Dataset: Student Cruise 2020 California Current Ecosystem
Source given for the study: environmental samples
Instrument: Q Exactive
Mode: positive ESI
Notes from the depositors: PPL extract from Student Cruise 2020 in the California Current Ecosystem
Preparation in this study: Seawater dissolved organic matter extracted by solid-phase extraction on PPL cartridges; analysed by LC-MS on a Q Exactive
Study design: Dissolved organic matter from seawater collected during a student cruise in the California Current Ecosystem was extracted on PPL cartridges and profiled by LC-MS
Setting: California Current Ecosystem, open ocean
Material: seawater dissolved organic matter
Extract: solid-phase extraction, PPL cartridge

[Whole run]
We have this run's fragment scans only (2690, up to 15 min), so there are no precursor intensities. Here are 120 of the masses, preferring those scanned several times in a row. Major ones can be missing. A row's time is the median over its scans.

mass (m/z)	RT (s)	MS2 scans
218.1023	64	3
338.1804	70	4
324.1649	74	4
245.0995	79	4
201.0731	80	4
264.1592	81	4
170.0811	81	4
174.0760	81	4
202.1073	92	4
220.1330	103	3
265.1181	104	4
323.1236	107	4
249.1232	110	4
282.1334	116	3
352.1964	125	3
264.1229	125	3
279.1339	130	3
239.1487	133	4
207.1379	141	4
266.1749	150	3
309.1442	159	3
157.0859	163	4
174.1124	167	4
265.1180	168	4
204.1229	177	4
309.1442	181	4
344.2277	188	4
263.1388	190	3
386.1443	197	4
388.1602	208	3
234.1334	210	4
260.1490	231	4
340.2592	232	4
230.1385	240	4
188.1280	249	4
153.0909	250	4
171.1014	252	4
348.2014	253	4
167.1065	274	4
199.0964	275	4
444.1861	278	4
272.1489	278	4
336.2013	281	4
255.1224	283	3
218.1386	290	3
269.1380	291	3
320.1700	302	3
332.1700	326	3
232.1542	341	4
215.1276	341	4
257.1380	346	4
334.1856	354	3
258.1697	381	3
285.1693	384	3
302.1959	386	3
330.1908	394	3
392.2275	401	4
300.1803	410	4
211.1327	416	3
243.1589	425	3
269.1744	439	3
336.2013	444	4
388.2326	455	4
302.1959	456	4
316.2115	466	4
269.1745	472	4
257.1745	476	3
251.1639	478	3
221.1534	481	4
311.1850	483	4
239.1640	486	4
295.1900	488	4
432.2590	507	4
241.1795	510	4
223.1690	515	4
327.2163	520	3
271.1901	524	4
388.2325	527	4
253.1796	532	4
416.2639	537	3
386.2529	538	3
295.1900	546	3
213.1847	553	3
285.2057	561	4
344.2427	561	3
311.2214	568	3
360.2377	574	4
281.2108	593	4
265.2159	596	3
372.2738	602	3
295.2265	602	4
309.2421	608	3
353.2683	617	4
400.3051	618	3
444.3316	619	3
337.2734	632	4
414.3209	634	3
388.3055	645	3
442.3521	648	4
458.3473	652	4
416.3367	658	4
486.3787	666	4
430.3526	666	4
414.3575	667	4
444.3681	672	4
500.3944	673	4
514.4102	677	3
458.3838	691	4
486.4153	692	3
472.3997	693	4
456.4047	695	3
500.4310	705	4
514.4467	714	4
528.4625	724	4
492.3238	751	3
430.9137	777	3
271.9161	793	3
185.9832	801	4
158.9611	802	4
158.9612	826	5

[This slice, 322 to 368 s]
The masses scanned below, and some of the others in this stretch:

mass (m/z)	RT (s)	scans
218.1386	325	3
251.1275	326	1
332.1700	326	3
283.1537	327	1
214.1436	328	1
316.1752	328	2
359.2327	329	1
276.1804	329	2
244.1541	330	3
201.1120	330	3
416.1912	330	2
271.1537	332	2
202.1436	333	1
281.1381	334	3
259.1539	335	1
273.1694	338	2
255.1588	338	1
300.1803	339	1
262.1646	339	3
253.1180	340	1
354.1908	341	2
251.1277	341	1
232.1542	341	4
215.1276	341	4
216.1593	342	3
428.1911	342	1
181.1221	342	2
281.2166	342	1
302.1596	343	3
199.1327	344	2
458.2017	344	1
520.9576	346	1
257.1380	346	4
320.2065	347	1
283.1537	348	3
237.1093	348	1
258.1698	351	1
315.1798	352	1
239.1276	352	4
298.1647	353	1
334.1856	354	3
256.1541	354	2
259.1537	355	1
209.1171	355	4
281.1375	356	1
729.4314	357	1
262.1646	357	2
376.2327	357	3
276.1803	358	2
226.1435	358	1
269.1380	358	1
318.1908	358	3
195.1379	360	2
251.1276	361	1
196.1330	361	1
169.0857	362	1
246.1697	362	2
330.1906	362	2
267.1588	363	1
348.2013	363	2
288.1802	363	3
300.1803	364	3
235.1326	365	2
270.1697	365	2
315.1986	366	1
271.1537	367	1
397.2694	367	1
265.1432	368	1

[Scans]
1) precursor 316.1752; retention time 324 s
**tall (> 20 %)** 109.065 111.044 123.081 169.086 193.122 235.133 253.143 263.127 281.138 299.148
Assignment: Likely formula C15H22O6 ([M+NH4]+, ion C15H26NO6+).

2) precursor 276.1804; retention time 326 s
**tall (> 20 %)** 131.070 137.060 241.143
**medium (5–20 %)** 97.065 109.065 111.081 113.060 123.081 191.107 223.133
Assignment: Assigned product ions: 241.143 C13H21O4+, 131.070 C6H11O3+. Ion formula C13H26NO5+; adduct and structure open.

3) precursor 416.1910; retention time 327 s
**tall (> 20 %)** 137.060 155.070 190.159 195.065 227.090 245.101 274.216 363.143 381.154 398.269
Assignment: Fragments: 245.101 C11H17O6+, 155.070 C8H11O3+. Ion formula C19H30NO9+; adduct and structure open.

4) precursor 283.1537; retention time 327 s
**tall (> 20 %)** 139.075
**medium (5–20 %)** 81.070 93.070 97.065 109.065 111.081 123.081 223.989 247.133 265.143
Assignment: Likely formula C15H22O5 ([M+H]+, ion C15H23O5+).
Possible structures for C15H22O5 [M+H]+ (probability): artemisinin, CC1CCC2C(C)C(=O)OC3OC4(C)CCC1C32OO4, p=0.09; Mitibetaimol E, CC1(C)C=CC(=O)C2(C)OC2C(O)CC2(C)OC2C1O, p=0.06; CC1CCC2CC(=O)OC3(C)OC4(C)CCC1C23OO4, p=0.05; none of these, p=0.80

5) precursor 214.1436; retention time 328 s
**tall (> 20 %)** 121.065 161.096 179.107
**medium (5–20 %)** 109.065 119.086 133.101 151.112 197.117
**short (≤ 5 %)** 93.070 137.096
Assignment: Likely formula C11H16O3 ([M+NH4]+, ion C11H20NO3+).

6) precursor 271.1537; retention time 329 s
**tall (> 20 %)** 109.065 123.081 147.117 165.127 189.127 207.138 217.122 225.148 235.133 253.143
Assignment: Ion formula C14H23O5+; adduct and structure open.

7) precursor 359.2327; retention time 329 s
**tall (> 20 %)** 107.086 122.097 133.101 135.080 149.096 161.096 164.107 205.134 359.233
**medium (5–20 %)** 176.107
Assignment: Likely formula C21H30N2O3 ([M+H]+, ion C21H31N2O3+).

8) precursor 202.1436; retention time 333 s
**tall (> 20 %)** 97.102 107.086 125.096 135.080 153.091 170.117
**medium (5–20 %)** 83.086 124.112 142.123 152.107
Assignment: Likely formula C10H19NO3 ([M+H]+, ion C10H20NO3+). Class: Fatty Acyls.
Possible structures for C10H19NO3 [M+H]+ (probability): methyl 9-amino-9-oxononanoate, COC(=O)CCCCCCCC(N)=O, p=0.42; 10-amino-10-oxodecanoic acid, NC(=O)CCCCCCCCC(=O)O, p=0.03; 8-amino-3,6-dimethyl-8-oxooctanoic acid, CC(CCC(C)CC(=O)O)CC(N)=O, p=0.03; none of these, p=0.52

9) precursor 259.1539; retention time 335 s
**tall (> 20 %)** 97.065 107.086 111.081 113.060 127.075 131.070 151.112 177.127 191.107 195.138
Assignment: Ion formula C13H23O5+; adduct and structure open.

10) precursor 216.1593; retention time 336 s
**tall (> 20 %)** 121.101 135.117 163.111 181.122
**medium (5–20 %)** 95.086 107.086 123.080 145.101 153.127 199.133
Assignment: Assigned product ions: 199.133 C11H19O3+, 181.122 C11H17O2+, 163.111 C11H15O+, 107.086 C8H11+. Likely formula C11H18O3 ([M+NH4]+, ion C11H22NO3+).
Possible structures for C11H18O3 [M+NH4]+ (probability): 5-(6-oxoheptyl)oxolan-2-one, CC(=O)CCCCCC1CCC(=O)O1, p=0.30; undecane-2,5,10-trione, CC(=O)CCCCC(=O)CCC(C)=O, p=0.12; CC(=O)CCCCC1OC(=O)CC1C (in silico), p=0.04; none of these, p=0.54

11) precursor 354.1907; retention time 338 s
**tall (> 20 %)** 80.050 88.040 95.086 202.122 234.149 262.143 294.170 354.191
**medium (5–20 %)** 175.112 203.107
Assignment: Ion formula C18H28NO6+; adduct and structure open.

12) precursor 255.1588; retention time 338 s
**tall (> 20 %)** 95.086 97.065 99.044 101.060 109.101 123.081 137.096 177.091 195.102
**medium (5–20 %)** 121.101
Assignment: Ion formula C14H23O4+; adduct and structure open.

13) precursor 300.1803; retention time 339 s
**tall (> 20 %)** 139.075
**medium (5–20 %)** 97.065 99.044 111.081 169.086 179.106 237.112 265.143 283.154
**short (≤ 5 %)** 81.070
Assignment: Ion formula C15H26NO5+; adduct and structure open.

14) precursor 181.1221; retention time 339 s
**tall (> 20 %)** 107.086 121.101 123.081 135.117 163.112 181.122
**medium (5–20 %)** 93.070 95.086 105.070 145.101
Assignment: Comes out with scan 10, and together they fit one molecule, C11H18O3, as [M+NH4]+ there and [M+H-H2O]+ here. That would make the ion C11H17O2+.

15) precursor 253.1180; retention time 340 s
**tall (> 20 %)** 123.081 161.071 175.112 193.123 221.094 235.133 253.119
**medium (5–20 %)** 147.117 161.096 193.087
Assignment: Likely formula C12H16N2O4 ([M+H]+, ion C12H17N2O4+).

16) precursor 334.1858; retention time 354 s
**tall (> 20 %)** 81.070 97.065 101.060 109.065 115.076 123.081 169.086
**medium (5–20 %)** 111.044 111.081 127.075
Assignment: Ion formula C15H28NO7+; adduct and structure open.

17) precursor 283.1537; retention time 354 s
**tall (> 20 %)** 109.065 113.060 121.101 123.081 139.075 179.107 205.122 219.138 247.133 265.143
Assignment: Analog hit: Damsin | C=C1C(=O)OC2C1CCC(C)C1CCC(=O)C12C | [M+H]+ | delta +34.0055 | +H2O2. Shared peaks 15, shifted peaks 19. That gives C15H22O5 ([M+H]+). The scaffold is a hypothesis.

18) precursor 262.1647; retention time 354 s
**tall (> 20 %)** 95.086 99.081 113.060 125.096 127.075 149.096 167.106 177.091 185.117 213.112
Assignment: Ion formula C12H24NO5+; adduct and structure open.

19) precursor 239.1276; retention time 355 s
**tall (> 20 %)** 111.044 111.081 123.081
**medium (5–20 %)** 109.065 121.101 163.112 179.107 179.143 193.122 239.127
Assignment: Ion formula C13H19O4+; adduct and structure open.

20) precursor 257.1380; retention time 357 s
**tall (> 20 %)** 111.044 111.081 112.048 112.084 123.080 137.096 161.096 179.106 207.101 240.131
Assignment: Likely formula C13H20O5 ([M+H]+, ion C13H21O5+).

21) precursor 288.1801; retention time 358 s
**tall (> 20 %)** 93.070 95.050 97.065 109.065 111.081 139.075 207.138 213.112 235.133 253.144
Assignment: Ion formula C14H26NO5+; adduct and structure open.

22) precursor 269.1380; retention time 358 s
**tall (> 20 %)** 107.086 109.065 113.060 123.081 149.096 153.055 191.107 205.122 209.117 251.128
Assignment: Ion formula C14H21O5+; adduct and structure open.

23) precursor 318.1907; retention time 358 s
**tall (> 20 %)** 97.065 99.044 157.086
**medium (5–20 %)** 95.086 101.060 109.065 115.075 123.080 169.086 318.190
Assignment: Fragments: 157.086 C8H13O3+, 115.075 C6H11O2+, 101.060 C5H9O2+, 99.044 C5H7O2+, 97.065 C6H9O+, 95.086 C7H11+. Ion formula C15H28NO6+; adduct and structure open.

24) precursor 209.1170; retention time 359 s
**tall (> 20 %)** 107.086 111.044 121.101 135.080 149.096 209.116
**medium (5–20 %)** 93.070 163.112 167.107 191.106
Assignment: Fragments: 149.096 C10H13O+, 135.080 C9H11O+, 111.044 C6H7O2+, 107.086 C8H11+. Ion formula C12H17O3+; adduct and structure open.

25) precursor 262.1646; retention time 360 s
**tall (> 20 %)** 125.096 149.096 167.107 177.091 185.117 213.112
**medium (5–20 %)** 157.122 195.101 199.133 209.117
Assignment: Likely formula C12H20O5 ([M+NH4]+, ion C12H24NO5+).

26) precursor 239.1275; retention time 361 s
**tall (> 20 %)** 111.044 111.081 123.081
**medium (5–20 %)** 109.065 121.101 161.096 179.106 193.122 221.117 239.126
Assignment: Fragments: 179.106 C11H15O2+, 111.081 C7H11O+, 111.044 C6H7O2+. Ion formula C13H19O4+; adduct and structure open.

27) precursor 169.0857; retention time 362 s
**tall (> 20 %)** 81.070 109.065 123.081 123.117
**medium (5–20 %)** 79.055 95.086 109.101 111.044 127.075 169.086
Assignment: Assigned product ions: 109.065 C7H9O+, 81.070 C6H9+. Ion formula C9H13O3+; adduct and structure open.

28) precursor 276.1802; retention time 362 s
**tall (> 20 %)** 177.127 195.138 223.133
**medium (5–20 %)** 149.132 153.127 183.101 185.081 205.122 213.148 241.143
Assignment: Likely formula C13H22O5 ([M+NH4]+, ion C13H26NO5+).

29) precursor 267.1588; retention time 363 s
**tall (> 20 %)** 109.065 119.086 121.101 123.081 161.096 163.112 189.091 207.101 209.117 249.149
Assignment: Ion formula C15H23O4+; adduct and structure open.

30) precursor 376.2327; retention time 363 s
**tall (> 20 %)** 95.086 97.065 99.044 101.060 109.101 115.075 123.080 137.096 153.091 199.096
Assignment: Likely formula C18H30O7 ([M+NH4]+, ion C18H34NO7+).

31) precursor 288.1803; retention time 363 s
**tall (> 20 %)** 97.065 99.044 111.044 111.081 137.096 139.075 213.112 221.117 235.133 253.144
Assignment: Fragment formulas: 253.144 C14H21O4+, 213.112 C11H17O4+, 111.081 C7H11O+, 97.065 C6H9O+. Ion formula C14H26NO5+; adduct and structure open.

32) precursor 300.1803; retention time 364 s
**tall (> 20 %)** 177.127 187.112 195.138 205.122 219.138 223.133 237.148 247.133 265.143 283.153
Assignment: Assigned ions: 265.143 C15H21O4+, 237.148 C14H21O3+, 177.127 C12H17O+. Ion formula C15H26NO5+; adduct and structure open.

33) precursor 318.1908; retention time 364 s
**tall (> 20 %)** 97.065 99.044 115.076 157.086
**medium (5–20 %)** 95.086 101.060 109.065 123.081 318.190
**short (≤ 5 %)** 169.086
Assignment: Ion formula C15H28NO6+; adduct and structure open.

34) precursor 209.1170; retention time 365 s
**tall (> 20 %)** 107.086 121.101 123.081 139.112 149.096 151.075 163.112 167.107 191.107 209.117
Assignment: Ion formula C12H17O3+; adduct and structure open.

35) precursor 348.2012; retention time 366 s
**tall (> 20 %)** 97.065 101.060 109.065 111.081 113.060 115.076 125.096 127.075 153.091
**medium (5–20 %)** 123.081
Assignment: Peaks explained: 127.075 C7H11O2+, 115.076 C6H11O2+, 113.060 C6H9O2+, 111.081 C7H11O+, 109.065 C7H9O+, 97.065 C6H9O+. Ion formula probably C16H30NO7+.

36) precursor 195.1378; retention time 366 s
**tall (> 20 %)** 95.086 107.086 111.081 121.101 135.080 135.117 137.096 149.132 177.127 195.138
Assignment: Assigned product ions: 177.127 C12H17O+, 149.132 C11H17+, 135.080 C9H11O+, 111.081 C7H11O+, 107.086 C8H11+, 95.086 C7H11+. Ion formula C12H19O2+; adduct and structure open.

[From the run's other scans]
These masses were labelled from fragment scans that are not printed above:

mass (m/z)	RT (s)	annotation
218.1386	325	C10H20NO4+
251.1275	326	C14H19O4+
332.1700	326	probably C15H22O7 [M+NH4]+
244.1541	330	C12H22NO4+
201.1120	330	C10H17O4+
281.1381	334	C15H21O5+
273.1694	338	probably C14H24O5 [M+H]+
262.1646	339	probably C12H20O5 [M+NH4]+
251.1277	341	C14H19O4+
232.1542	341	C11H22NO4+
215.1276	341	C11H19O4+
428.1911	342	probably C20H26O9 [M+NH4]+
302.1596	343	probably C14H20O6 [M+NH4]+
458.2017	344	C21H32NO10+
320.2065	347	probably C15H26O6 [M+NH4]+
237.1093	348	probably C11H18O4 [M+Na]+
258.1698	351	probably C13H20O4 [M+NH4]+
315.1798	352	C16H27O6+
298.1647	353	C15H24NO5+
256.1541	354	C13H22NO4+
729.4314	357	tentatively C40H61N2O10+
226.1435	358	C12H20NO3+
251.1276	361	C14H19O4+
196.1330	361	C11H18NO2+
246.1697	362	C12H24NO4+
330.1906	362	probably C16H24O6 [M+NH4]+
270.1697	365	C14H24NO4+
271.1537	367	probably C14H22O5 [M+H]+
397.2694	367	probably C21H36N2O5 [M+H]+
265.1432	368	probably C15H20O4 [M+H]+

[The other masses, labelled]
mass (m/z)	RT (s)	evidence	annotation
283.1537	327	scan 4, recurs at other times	probably C15H22O5 [M+H]+ (perhaps background, or a peak's tail)
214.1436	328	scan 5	probably C11H16O3 [M+NH4]+
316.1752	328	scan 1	probably C15H22O6 [M+NH4]+
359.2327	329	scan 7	probably C21H30N2O3 [M+H]+
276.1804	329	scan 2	C13H26NO5+
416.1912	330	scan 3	C19H30NO9+
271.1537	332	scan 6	C14H23O5+
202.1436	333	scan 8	probably C10H19NO3 [M+H]+
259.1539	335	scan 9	C13H23O5+
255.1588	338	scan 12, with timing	probably [M+H-H2O]+ of the molecule that gives 273.1694 (C14H24O5)
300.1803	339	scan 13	C15H26NO5+
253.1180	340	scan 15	probably C12H16N2O4 [M+H]+
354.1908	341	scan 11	C18H28NO6+
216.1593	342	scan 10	probably C11H18O3 [M+NH4]+
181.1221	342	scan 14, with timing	probably [M+H-H2O]+ of the molecule that gives 216.1593 (C11H18O3)
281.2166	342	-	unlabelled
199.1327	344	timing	probably [M+H]+ of the molecule that gives 216.1593 (C11H18O3)
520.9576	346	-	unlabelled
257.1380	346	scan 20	probably C13H20O5 [M+H]+
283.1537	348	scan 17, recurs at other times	probably C15H22O5 [M+H]+ (perhaps background, or a peak's tail)
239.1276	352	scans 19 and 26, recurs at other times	C13H19O4+ (perhaps background, or a peak's tail)
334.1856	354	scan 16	C15H28NO7+
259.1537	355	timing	probably [M+H]+ of the molecule that gives 276.1803 (C13H22O5)
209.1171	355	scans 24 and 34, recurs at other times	C12H17O3+ (perhaps background, or a peak's tail)
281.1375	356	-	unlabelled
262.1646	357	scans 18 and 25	probably C12H20O5 [M+NH4]+
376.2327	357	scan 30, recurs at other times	probably C18H30O7 [M+NH4]+ (perhaps background, or a peak's tail)
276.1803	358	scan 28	probably C13H22O5 [M+NH4]+
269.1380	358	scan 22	C14H21O5+
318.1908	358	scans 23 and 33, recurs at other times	C15H28NO6+ (perhaps background, or a peak's tail)
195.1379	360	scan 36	C12H19O2+
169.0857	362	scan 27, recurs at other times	C9H13O3+ (perhaps background, or a peak's tail)
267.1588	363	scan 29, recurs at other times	C15H23O4+ (perhaps background, or a peak's tail)
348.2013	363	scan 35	tentatively C16H30NO7+
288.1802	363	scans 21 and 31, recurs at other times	C14H26NO5+ (perhaps background, or a peak's tail)
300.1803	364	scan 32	C15H26NO5+
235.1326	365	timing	probably [M+H-2H2O]+ of the molecule that gives 271.1537 (C14H22O5)
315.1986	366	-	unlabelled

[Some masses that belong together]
- At 338 s, 2 masses probably come from one molecule, C14H24O5: 273.1694 [M+H]+ and 255.1588 [M+H-H2O]+.
- At 342 s, 3 masses probably come from one molecule, C11H18O3: 216.1593 [M+NH4]+, 199.1327 [M+H]+ and 181.1221 [M+H-H2O]+.
- At 358 s, 2 masses probably come from one molecule, C13H22O5: 276.1803 [M+NH4]+ and 259.1537 [M+H]+.
- At 367 s, 2 masses probably come from one molecule, C14H22O5: 271.1537 [M+H]+ and 235.1326 [M+H-2H2O]+.